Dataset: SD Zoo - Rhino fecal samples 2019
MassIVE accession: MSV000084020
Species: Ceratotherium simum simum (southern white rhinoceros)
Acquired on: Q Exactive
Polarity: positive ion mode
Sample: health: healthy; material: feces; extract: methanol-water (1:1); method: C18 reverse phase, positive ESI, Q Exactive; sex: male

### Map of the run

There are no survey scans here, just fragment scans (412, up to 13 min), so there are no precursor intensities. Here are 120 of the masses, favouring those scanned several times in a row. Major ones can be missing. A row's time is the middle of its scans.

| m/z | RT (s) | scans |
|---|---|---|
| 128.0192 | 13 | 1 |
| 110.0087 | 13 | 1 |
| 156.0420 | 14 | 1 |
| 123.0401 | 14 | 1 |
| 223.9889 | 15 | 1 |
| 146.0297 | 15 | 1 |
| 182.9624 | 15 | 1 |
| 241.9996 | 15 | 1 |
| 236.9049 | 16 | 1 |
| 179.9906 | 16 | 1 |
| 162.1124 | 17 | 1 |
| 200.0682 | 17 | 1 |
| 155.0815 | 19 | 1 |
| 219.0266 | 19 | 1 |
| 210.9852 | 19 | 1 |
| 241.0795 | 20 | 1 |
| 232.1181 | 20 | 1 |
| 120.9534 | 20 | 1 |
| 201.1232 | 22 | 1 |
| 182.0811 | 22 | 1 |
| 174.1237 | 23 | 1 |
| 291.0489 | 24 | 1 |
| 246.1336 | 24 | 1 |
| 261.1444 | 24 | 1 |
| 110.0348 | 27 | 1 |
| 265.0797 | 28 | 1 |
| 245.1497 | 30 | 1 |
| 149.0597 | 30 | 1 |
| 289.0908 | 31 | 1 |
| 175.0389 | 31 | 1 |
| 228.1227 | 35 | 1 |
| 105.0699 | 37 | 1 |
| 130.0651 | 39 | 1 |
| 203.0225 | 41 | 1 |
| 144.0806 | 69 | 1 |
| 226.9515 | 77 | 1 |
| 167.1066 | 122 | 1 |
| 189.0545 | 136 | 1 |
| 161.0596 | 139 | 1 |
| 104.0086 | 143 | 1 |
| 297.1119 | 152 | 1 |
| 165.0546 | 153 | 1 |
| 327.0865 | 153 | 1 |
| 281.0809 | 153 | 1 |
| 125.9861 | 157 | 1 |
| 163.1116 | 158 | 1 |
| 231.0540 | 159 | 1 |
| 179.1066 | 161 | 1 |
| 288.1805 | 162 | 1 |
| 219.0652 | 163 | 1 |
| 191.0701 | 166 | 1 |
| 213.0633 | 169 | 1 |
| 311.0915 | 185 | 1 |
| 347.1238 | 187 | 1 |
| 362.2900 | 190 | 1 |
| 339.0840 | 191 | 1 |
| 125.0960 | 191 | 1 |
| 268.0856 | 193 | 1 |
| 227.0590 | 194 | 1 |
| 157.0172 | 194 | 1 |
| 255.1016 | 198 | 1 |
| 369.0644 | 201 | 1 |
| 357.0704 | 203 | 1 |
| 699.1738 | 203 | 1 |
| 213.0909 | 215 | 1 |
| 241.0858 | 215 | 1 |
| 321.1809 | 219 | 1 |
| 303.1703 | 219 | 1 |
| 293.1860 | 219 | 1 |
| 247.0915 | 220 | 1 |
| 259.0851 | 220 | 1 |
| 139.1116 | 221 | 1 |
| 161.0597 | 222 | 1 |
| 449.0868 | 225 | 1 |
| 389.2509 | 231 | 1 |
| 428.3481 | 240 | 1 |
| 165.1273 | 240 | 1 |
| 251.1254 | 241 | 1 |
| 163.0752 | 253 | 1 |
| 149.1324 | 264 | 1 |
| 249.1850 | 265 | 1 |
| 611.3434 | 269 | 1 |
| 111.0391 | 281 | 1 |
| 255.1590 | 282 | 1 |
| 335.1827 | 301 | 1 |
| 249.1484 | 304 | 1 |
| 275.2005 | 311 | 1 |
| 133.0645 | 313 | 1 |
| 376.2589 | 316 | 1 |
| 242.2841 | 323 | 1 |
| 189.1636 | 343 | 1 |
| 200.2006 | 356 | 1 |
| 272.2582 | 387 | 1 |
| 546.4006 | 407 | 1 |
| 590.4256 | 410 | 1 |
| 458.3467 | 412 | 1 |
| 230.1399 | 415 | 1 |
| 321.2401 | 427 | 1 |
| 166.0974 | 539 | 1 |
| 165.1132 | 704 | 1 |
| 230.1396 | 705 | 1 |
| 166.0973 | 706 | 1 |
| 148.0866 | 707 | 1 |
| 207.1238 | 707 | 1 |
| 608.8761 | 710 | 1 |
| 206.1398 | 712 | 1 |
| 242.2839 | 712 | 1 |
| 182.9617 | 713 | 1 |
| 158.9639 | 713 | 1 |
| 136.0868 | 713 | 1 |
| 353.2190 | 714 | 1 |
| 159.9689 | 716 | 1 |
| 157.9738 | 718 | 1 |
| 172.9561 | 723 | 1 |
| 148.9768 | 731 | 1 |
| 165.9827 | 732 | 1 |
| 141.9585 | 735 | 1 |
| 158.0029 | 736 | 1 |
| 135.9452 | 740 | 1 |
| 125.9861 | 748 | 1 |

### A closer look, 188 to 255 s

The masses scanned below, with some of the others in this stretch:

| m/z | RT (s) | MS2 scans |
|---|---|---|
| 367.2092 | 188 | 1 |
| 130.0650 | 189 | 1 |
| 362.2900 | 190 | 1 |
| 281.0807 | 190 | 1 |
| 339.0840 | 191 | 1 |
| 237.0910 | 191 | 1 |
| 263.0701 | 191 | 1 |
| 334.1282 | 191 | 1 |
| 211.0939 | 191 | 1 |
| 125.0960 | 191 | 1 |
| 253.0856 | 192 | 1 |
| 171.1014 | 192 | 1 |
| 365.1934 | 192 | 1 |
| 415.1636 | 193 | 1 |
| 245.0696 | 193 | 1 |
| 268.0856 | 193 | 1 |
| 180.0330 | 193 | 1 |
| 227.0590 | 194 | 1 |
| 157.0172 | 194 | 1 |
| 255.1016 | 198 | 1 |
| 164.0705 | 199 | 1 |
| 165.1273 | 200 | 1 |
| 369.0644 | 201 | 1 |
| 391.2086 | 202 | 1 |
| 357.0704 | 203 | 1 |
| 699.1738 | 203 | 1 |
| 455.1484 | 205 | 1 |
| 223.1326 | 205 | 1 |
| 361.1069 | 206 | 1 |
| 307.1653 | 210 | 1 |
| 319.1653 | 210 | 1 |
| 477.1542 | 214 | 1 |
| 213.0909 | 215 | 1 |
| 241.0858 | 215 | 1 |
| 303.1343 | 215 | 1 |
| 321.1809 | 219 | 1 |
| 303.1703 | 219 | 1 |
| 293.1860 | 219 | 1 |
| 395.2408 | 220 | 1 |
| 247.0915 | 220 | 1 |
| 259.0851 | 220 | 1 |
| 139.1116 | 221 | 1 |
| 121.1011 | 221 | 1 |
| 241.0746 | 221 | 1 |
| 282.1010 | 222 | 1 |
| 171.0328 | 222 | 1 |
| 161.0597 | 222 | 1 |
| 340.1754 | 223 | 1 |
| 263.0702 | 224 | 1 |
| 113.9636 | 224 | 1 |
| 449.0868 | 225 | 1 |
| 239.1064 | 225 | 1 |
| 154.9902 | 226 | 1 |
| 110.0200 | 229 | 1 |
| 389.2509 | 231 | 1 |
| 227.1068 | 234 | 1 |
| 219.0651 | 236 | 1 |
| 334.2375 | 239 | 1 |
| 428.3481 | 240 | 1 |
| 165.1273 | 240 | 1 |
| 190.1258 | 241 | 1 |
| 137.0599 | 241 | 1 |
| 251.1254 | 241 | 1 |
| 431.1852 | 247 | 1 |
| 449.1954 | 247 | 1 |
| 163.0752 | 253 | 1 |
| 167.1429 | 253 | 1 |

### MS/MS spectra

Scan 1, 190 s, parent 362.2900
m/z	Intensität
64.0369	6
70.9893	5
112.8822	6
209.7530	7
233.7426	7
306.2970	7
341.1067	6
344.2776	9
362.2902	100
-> Tentative composition C19H40NO5+. Another ion of the same compound would help confirm this.

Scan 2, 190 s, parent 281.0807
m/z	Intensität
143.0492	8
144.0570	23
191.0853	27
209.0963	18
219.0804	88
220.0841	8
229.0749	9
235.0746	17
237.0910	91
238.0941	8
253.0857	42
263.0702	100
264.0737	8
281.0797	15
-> Ion formula C17H13O4+; adduct and structure open. Likely class: Naphthalenes.
Fragment ions:
  m/z 281.0797 C17H13O4+ (precursor)
  m/z 263.0702 C17H11O3+ loss of H2O
  m/z 253.0857 C16H13O3+ loss of CO
  m/z 237.0910 C16H13O2+ loss of CO2
  m/z 235.0746 C16H11O2+ loss of CH2O2
  m/z 219.0804 C16H11O+ loss of CH2O3
  m/z 209.0963 C15H13O+ loss of C2O3
  m/z 191.0853 C15H11+ loss of C2H2O4
  m/z 144.0570 C10H8O+•
  m/z 143.0492 C10H7O+ loss of C7H6O3

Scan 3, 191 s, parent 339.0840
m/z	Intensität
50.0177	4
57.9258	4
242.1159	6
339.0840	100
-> Tentative composition C17H16NaO6+. This scan alone may not settle the call.

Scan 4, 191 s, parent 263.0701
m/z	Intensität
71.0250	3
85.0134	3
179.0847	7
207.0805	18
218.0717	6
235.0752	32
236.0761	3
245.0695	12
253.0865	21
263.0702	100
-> Tentative composition C17H11O3+.
Fragment ions:
  m/z 263.0702 C17H11O3+ (precursor)
  m/z 235.0752 C16H11O2+ loss of CO
  m/z 218.0717 C16H10O+•
  m/z 207.0805 C15H11O+ loss of C2O2
  m/z 179.0847 C14H11+ loss of C3O3

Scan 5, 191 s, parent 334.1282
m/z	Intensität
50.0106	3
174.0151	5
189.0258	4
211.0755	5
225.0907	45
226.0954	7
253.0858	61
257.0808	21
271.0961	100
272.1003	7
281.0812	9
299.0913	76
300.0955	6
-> Ion formula C17H20NO6+; adduct and structure open.
Fragment ions:
  m/z 299.0913 C17H15O5+ loss of H2O + NH3
  m/z 281.0812 C17H13O4+ loss of 2 H2O + NH3
  m/z 271.0961 C16H15O4+ loss of CH5NO2
  m/z 257.0808 C15H13O4+ loss of C2H7NO2
  m/z 253.0858 C16H13O3+
  m/z 225.0907 C15H13O2+ loss of C2H7NO4
  m/z 211.0755 C14H11O2+ loss of C3H9NO4

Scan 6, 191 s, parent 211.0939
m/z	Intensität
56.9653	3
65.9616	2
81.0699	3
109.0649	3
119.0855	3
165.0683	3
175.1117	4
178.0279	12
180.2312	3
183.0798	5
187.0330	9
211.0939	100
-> Tentative composition C9H16NaO4+. This scan alone may not settle the call.

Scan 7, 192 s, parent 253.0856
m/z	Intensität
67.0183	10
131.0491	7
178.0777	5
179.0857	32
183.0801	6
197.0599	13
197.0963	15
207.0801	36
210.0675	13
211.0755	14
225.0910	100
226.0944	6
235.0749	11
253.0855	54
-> Ion formula C16H13O3+; adduct and structure open.
Fragment ions:
  m/z 253.0855 C16H13O3+ (precursor)
  m/z 235.0749 C16H11O2+ loss of H2O
  m/z 225.0910 C15H13O2+ loss of CO
  m/z 211.0755 C14H11O2+ loss of C2H2O
  m/z 210.0675 C14H10O2+•
  m/z 207.0801 C15H11O+ loss of CH2O2
  m/z 197.0963 C14H13O+ loss of C2O2
  m/z 197.0599 C13H9O2+ loss of C3H4O
  m/z 183.0801 C13H11O+ loss of C3H2O2
  m/z 179.0857 C14H11+ loss of C2H2O3
  m/z 131.0491 C9H7O+ loss of C7H6O2
  m/z 67.0183 C4H3O+ loss of C12H10O2

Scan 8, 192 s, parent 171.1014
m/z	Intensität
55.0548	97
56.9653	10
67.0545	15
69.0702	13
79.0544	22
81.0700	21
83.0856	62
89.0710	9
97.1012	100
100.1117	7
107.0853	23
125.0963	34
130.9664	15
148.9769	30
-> Ion formula C9H15O3+; adduct and structure open.
Fragment ions:
  m/z 125.0963 C8H13O+ loss of CH2O2
  m/z 107.0853 C8H11+ loss of CH2O2 + H2O
  m/z 97.1012 C7H13+ loss of C2H2O3
  m/z 83.0856 C6H11+ loss of C3H4O3
  m/z 81.0700 C6H9+ loss of C3H6O3
  m/z 79.0544 C6H7+ loss of C3H8O3
  m/z 69.0702 C5H9+ loss of C4H6O3
  m/z 67.0545 C5H7+ loss of C4H8O3
  m/z 55.0548 C4H7+ loss of C5H8O3

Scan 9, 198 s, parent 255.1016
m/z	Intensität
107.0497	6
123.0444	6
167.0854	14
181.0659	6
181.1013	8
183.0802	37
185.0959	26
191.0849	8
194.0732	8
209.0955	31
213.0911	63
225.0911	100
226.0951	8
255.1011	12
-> Likely formula C16H14O3 ([M+H]+, ion C16H15O3+).
Fragment ions:
  m/z 255.1011 C16H15O3+ (precursor)
  m/z 225.0911 C15H13O2+ loss of CH2O
  m/z 213.0911 C14H13O2+ loss of C2H2O
  m/z 209.0955 C15H13O+ loss of CH2O2
  m/z 191.0849 C15H11+ loss of CH2O2 + H2O
  m/z 185.0959 C13H13O+ loss of C3H2O2
  m/z 183.0802 C13H11O+ loss of C3H4O2
  m/z 181.1013 C14H13+ loss of C2H2O3
  m/z 167.0854 C13H11+ loss of C3H4O3
  m/z 123.0444 C7H7O2+ loss of C9H8O
  m/z 107.0497 C7H7O+ loss of C9H8O2

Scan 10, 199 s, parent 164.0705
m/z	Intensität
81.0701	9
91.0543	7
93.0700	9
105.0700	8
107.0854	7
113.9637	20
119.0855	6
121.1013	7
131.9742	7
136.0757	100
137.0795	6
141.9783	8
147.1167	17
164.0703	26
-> Ion formula C9H10NO2+; adduct and structure open.
Fragment ions:
  m/z 164.0703 C9H10NO2+ (precursor)
  m/z 136.0757 C8H10NO+ loss of CO
  m/z 105.0700 C8H9+ loss of CHNO2
  m/z 93.0700 C7H9+ loss of C2HNO2
  m/z 91.0543 C7H7+ loss of C2H3NO2
  m/z 81.0701 C6H9+ loss of C3HNO2
Chance of each structure for C9H11NO3 [M+H-H2O]+:
  Tyrosine, NC(Cc1ccc(O)cc1)C(=O)O: 0.15
  2-(2-imino-6-oxocyclohexylidene)propanoic acid, CC(C(=O)O)=C1C(=N)CCCC1=O: 0.05
  CC(=O)c1c(CO)cnc(C)c1O: 0.04
  3-Hydroxyphenylalanine, NC(Cc1cccc(O)c1)C(=O)O: 0.03
  none of these: 0.73

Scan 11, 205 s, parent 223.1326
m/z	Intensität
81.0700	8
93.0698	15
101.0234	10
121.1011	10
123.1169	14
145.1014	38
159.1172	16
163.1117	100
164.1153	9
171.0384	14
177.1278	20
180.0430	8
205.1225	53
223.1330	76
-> Ion formula C13H19O3+; adduct and structure open.
Fragment ions:
  m/z 223.1330 C13H19O3+ (precursor)
  m/z 205.1225 C13H17O2+ loss of H2O
  m/z 177.1278 C12H17O+ loss of CH2O2
  m/z 163.1117 C11H15O+ loss of C2H4O2
  m/z 159.1172 C12H15+ loss of CH2O2 + H2O
  m/z 145.1014 C11H13+ loss of C2H6O3
  m/z 123.1169 C9H15+ loss of C4H4O3
  m/z 121.1011 C9H13+ loss of C4H6O3
  m/z 101.0234 C4H5O3+ loss of C9H14
  m/z 93.0698 C7H9+ loss of C6H10O3
  m/z 81.0700 C6H9+ loss of C7H10O3

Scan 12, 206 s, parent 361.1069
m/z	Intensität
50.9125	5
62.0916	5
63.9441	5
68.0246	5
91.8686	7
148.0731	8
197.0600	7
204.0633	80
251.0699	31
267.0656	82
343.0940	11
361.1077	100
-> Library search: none. Ranked ion formulas (unconfirmed): C19H18FO6+, score 0.21. Fragments with one fitting formula: 68.0246 C2H2N3+.

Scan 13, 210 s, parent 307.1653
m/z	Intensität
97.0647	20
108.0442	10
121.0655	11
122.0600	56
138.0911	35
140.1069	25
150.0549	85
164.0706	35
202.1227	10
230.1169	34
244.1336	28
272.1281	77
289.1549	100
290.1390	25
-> Ion formula C16H23N2O4+; adduct and structure open.
Fragment ions:
  m/z 290.1390 C16H20NO4+ loss of NH3
  m/z 289.1549 C16H21N2O3+ loss of H2O
  m/z 272.1281 C16H18NO3+ loss of H2O + NH3
  m/z 244.1336 C15H18NO2+ loss of CH5NO2
  m/z 230.1169 C14H16NO2+ loss of C2H7NO2
  m/z 202.1227 C13H16NO+ loss of C3H7NO3
  m/z 164.0706 C9H10NO2+ loss of C7H13NO2
  m/z 150.0549 C8H8NO2+ loss of C8H15NO2
  m/z 140.1069 C8H14NO+ loss of C8H9NO3
  m/z 138.0911 C8H12NO+ loss of C8H11NO3
  m/z 122.0600 C7H8NO+ loss of C9H15NO3
  m/z 121.0655 C8H9O+ loss of C8H14N2O3
  m/z 108.0442 C6H6NO+ loss of C10H17NO3
  m/z 97.0647 C6H9O+

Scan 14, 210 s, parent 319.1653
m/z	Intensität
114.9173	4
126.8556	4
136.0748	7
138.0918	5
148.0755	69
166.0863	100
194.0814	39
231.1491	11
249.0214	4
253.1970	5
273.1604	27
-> Likely formula C17H22N2O4 ([M+H]+, ion C17H23N2O4+).
Fragment ions:
  m/z 273.1604 C16H21N2O2+ loss of CH2O2
  m/z 231.1491 C14H19N2O+ loss of C3H4O3
  m/z 194.0814 C10H12NO3+ loss of C7H11NO
  m/z 166.0863 C9H12NO2+ loss of C8H11NO2
  m/z 148.0755 C9H10NO+ loss of C8H13NO3
  m/z 138.0918 C8H12NO+ loss of C9H11NO3
  m/z 136.0748 C8H10NO+ loss of C9H13NO3

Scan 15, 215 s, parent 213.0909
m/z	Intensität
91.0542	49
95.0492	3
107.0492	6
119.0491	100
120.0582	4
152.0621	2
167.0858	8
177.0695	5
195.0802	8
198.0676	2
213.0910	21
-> Ion formula C14H13O2+; adduct and structure open. Likely class: Stilbenes.
Fragment ions:
  m/z 213.0910 C14H13O2+ (precursor)
  m/z 195.0802 C14H11O+ loss of H2O
  m/z 177.0695 C14H9+ loss of 2 H2O
  m/z 167.0858 C13H11+ loss of CH2O2
  m/z 119.0491 C8H7O+ loss of C6H6O
  m/z 107.0492 C7H7O+ loss of C7H6O
  m/z 91.0542 C7H7+ loss of C7H6O2

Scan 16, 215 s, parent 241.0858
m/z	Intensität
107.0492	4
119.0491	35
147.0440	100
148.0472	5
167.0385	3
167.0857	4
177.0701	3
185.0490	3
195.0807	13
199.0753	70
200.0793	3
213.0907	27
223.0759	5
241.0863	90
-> Likely formula C15H12O3 ([M+H]+, ion C15H13O3+).
Fragment ions:
  m/z 241.0863 C15H13O3+ (precursor)
  m/z 223.0759 C15H11O2+ loss of H2O
  m/z 213.0907 C14H13O2+ loss of CO
  m/z 199.0753 C13H11O2+ loss of C2H2O
  m/z 195.0807 C14H11O+ loss of CH2O2
  m/z 167.0857 C13H11+ loss of C2H2O3
  m/z 147.0440 C9H7O2+ loss of C6H6O
  m/z 119.0491 C8H7O+ loss of C7H6O2
  m/z 107.0492 C7H7O+ loss of C8H6O2
Chance of each structure for C15H12O3 [M+H]+:
  2,3-bis(4-hydroxyphenyl)prop-2-enal, O=CC(=Cc1ccc(O)cc1)c1ccc(O)cc1: 0.06
  3,3-bis(4-hydroxyphenyl)prop-2-enal, O=CC=C(c1ccc(O)cc1)c1ccc(O)cc1: 0.03
  3-(4-hydroxyphenyl)-1H-isochromen-7-ol, Oc1ccc(C2=Cc3ccc(O)cc3CO2)cc1: 0.03
  none of these: 0.88

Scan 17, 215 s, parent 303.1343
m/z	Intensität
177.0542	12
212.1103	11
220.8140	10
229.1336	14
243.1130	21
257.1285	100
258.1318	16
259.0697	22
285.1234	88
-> Likely formula C16H18N2O4 ([M+H]+, ion C16H19N2O4+).
Fragment ions:
  m/z 285.1234 C16H17N2O3+ loss of H2O
  m/z 257.1285 C15H17N2O2+ loss of CH2O2
  m/z 243.1130 C14H15N2O2+ loss of C2H4O2
  m/z 229.1336 C14H17N2O+ loss of C2H2O3
  m/z 177.0542 C10H9O3+ loss of C6H10N2O
Chance of each structure for C16H18N2O4 [M+H]+:
  C=CC1=C(C)C(=CC2=C(C)C(CCC(=O)O)C(=O)N2)NC1=O: 0.38
  C=CC1=C(C)C(=O)NC1=CC1=C(C)C(CCC(=O)O)C(=O)N1: 0.35
  none of these: 0.27

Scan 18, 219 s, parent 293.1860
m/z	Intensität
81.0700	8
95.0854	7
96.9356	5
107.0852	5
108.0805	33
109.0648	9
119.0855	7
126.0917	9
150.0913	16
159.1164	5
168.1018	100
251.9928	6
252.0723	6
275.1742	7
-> Ion formula C16H25N2O3+; adduct and structure open.
Fragment ions:
  m/z 168.1018 C9H14NO2+ loss of C7H11NO
  m/z 159.1164 C12H15+ loss of C4H10N2O3
  m/z 150.0913 C9H12NO+ loss of C7H13NO2
  m/z 126.0917 C7H12NO+ loss of C9H13NO2
  m/z 119.0855 C9H11+ loss of C7H14N2O3
  m/z 109.0648 C7H9O+ loss of C9H16N2O2
  m/z 108.0805 C7H10N+ loss of C9H15NO3
  m/z 107.0852 C8H11+ loss of C8H14N2O3
  m/z 95.0854 C7H11+ loss of C9H14N2O3
  m/z 81.0700 C6H9+

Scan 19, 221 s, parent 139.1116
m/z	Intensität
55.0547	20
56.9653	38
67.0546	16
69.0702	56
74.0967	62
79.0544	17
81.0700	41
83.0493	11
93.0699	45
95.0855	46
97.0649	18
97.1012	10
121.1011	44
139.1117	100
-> Ion formula C9H15O+; adduct and structure open.
Fragment ions:
  m/z 139.1117 C9H15O+ (precursor)
  m/z 121.1011 C9H13+ loss of H2O
  m/z 97.1012 C7H13+ loss of C2H2O
  m/z 97.0649 C6H9O+ loss of C3H6
  m/z 95.0855 C7H11+ loss of C2H4O
  m/z 93.0699 C7H9+ loss of C2H6O
  m/z 83.0493 C5H7O+ loss of C4H8
  m/z 81.0700 C6H9+ loss of C3H6O
  m/z 79.0544 C6H7+ loss of C3H8O
  m/z 69.0702 C5H9+ loss of C4H6O
  m/z 67.0546 C5H7+ loss of C4H8O
  m/z 55.0547 C4H7+ loss of C5H8O
Chance of each structure:
  Trans,cis-2,6-Nonadienal, CCC=CCCC=CC=O as [M+H]+: 0.10
  4-Hydroxynonenal, CCCCCC(O)C=CC=O as [M+H-H2O]+: 0.05
  2-prop-2-enylcyclohexan-1-one, C=CCC1CCCCC1=O as [M+H]+: 0.03
  none of these: 0.82

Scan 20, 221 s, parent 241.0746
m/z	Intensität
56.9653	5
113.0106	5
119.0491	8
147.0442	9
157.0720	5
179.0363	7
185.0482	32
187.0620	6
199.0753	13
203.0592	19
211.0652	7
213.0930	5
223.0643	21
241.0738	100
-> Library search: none. No confident formula. Precursor loses H2O to 223.0643, CH2O to 211.0652.

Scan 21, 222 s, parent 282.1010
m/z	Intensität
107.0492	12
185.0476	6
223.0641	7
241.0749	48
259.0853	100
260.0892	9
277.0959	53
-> Reads as metal adduct ion.

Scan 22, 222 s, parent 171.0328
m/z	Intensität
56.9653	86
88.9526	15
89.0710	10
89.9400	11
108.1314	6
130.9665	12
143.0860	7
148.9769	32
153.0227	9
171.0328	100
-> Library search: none. No confident formula. Precursor loses H2O to 153.0227.

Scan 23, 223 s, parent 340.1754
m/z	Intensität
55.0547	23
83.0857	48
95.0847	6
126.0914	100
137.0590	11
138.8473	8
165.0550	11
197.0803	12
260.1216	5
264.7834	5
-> Tentative composition C17H26NO6+.
Fragment ions:
  m/z 197.0803 C10H13O4+ loss of C7H13NO2
  m/z 165.0550 C9H9O3+ loss of C8H17NO3
  m/z 137.0590 C8H9O2+
  m/z 126.0914 C7H12NO+
  m/z 95.0847 C7H11+
  m/z 83.0857 C6H11+
  m/z 55.0547 C4H7+

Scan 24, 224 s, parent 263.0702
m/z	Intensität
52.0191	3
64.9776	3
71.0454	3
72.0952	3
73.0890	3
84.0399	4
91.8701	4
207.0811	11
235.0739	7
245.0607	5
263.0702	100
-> Tentative composition C17H11O3+.

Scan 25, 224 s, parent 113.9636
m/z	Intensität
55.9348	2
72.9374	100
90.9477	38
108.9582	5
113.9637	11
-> Reads as iron adduct ion (FeC2H4NO+).

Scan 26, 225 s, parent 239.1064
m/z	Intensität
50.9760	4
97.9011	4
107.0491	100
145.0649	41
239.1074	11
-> Likely formula C16H14O2 ([M+H]+, ion C16H15O2+).
Fragment ions:
  m/z 239.1074 C16H15O2+ (precursor)
  m/z 145.0649 C10H9O+ loss of C6H6O
  m/z 107.0491 C7H7O+ loss of C9H8O
Chance of each structure for C16H14O2 [M+H]+:
  CC1C2Oc3ccccc3C1Oc1ccccc12: 0.06
  4-(3-methyl-4H-chromen-2-yl)phenol, CC1=C(c2ccc(O)cc2)Oc2ccccc2C1: 0.04
  4-[(4-prop-2-ynoxyphenyl)methyl]phenol, C#CCOc1ccc(Cc2ccc(O)cc2)cc1: 0.04
  none of these: 0.86

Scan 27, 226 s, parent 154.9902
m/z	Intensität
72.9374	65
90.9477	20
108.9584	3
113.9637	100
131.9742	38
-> Reads as inorganic or metal-containing ion.

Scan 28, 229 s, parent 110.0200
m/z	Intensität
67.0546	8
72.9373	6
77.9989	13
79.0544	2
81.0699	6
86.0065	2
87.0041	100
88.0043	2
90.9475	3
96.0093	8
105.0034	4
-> Reads as inorganic or metal-containing ion. This scan alone may not settle the call.

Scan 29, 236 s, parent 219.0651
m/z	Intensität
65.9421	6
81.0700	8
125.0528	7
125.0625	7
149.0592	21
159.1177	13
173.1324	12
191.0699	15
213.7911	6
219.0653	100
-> Tentative composition C12H11O4+.

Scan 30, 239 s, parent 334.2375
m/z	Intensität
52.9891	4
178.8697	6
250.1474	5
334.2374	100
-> Ion formula C20H32NO3+; adduct and structure open.

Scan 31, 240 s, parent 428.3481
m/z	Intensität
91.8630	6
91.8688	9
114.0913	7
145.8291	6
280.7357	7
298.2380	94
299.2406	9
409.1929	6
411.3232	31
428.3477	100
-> Likely formula C23H45N3O4 ([M+H]+, ion C23H46N3O4+).
Fragment ions:
  m/z 428.3477 C23H46N3O4+ (precursor)
  m/z 298.2380 C17H32NO3+ loss of C6H14N2O
  m/z 114.0913 C6H12NO+
Chance of each structure for C23H45N3O4 [M+H]+:
  CC(=O)NCCCCNCCCNC(=O)CCCCCCCCCCCCC(=O)O (in silico): 0.20
  CC(=O)NCCCNCCCCNC(=O)CCCCCCCCCCCCC(=O)O (in silico): 0.04
  none of these: 0.76

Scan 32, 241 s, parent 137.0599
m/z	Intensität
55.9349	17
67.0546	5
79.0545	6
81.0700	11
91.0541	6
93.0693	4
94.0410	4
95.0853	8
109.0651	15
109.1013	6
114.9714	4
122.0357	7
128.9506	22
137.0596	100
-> Ion formula C8H9O2+; adduct and structure open.

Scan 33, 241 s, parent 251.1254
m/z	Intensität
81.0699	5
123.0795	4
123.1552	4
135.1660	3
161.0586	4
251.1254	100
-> Tentative composition C12H20NaO4+. This scan alone may not settle the call.

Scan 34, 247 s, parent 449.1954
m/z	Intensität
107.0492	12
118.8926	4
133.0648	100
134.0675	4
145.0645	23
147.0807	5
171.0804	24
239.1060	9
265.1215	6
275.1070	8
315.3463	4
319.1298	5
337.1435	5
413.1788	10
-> Likely formula C27H28O6 ([M+H]+, ion C27H29O6+).
Fragment ions:
  m/z 337.1435 C21H21O4+ loss of C6H8O2
  m/z 275.1070 C19H15O2+ loss of C8H14O4
  m/z 265.1215 C18H17O2+ loss of C9H12O4
  m/z 239.1060 C16H15O2+
  m/z 171.0804 C12H11O+
  m/z 147.0807 C10H11O+
  m/z 145.0645 C10H9O+
  m/z 133.0648 C9H9O+
  m/z 107.0492 C7H7O+

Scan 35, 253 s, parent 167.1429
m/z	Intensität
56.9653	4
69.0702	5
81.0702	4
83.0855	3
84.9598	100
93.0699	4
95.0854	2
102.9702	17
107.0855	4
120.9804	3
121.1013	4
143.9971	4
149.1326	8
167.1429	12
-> Ion formula C11H19O+; adduct and structure open. Much of the strong signal is not assigned to this ion.

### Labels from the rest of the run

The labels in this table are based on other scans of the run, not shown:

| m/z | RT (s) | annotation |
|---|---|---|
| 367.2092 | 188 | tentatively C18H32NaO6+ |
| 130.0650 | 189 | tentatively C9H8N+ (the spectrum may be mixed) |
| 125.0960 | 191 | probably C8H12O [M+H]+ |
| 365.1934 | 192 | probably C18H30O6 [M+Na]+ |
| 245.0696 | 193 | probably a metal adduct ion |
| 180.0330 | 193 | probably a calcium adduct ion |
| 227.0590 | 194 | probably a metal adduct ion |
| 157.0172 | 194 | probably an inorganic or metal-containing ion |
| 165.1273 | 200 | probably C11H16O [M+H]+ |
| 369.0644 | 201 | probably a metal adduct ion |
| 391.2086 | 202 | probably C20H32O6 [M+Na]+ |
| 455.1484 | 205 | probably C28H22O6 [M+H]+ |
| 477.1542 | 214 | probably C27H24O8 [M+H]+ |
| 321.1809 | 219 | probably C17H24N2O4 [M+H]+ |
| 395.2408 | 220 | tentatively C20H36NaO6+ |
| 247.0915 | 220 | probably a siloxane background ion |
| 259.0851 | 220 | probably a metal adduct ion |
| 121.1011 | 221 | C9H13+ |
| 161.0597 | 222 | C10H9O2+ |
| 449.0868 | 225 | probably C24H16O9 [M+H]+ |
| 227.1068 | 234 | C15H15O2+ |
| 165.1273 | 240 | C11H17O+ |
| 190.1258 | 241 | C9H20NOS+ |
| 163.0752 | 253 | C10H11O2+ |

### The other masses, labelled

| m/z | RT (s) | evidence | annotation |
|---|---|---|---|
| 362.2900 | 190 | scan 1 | tentatively C19H40NO5+ |
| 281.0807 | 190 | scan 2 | C17H13O4+ |
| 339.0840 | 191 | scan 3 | tentatively C17H16NaO6+ |
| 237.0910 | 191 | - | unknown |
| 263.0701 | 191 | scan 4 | tentatively C17H11O3+ |
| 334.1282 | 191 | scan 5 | C17H20NO6+ |
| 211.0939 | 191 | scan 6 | tentatively C9H16NaO4+ |
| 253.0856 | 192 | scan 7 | C16H13O3+ |
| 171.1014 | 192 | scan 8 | C9H15O3+ |
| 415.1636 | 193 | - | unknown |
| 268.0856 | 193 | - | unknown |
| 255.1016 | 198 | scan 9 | probably C16H14O3 [M+H]+ |
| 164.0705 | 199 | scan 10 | C9H10NO2+ |
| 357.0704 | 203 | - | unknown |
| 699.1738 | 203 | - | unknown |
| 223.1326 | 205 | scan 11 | C13H19O3+ |
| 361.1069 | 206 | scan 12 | unknown |
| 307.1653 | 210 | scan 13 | C16H23N2O4+ |
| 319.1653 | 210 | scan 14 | probably C17H22N2O4 [M+H]+ |
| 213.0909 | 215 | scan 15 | C14H13O2+ |
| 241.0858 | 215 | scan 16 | probably C15H12O3 [M+H]+ |
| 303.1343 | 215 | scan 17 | probably C16H18N2O4 [M+H]+ |
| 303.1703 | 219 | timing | probably [M+H-H2O]+ of the molecule that gives 321.1809 (C17H24N2O4) |
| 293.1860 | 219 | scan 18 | C16H25N2O3+ |
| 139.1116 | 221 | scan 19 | C9H15O+ |
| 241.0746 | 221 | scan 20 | unknown |
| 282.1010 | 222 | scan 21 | probably a metal adduct ion |
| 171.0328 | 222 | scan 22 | unknown |
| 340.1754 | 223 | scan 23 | tentatively C17H26NO6+ |
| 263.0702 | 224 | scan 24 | tentatively C17H11O3+ |
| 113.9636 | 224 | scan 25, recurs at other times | probably an iron adduct ion (perhaps background, or a peak's tail) |
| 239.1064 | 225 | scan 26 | probably C16H14O2 [M+H]+ |
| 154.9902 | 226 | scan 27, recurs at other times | probably an inorganic or metal-containing ion (perhaps background, or a peak's tail) |
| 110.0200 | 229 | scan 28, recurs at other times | probably an inorganic or metal-containing ion (perhaps background, or a peak's tail) |
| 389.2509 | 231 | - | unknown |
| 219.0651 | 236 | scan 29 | tentatively C12H11O4+ |
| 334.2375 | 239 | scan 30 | probably C20H32NO3+ |
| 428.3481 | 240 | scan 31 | probably C23H45N3O4 [M+H]+ |
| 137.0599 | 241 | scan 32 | probably C8H9O2+ |
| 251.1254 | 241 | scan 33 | tentatively C12H20NaO4+ |
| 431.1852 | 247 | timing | probably [M+H-H2O]+ of the molecule that gives 449.1954 (C27H28O6) |
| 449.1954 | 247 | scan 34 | probably C27H28O6 [M+H]+ |
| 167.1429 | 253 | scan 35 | probably C11H19O+ (the spectrum may be mixed) |

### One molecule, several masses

- At 219 s, 2 masses probably come from one molecule, C17H24N2O4: 321.1809 [M+H]+ and 303.1703 [M+H-H2O]+.
- At 247 s, 2 masses probably come from one molecule, C27H28O6: 449.1954 [M+H]+ and 431.1852 [M+H-H2O]+.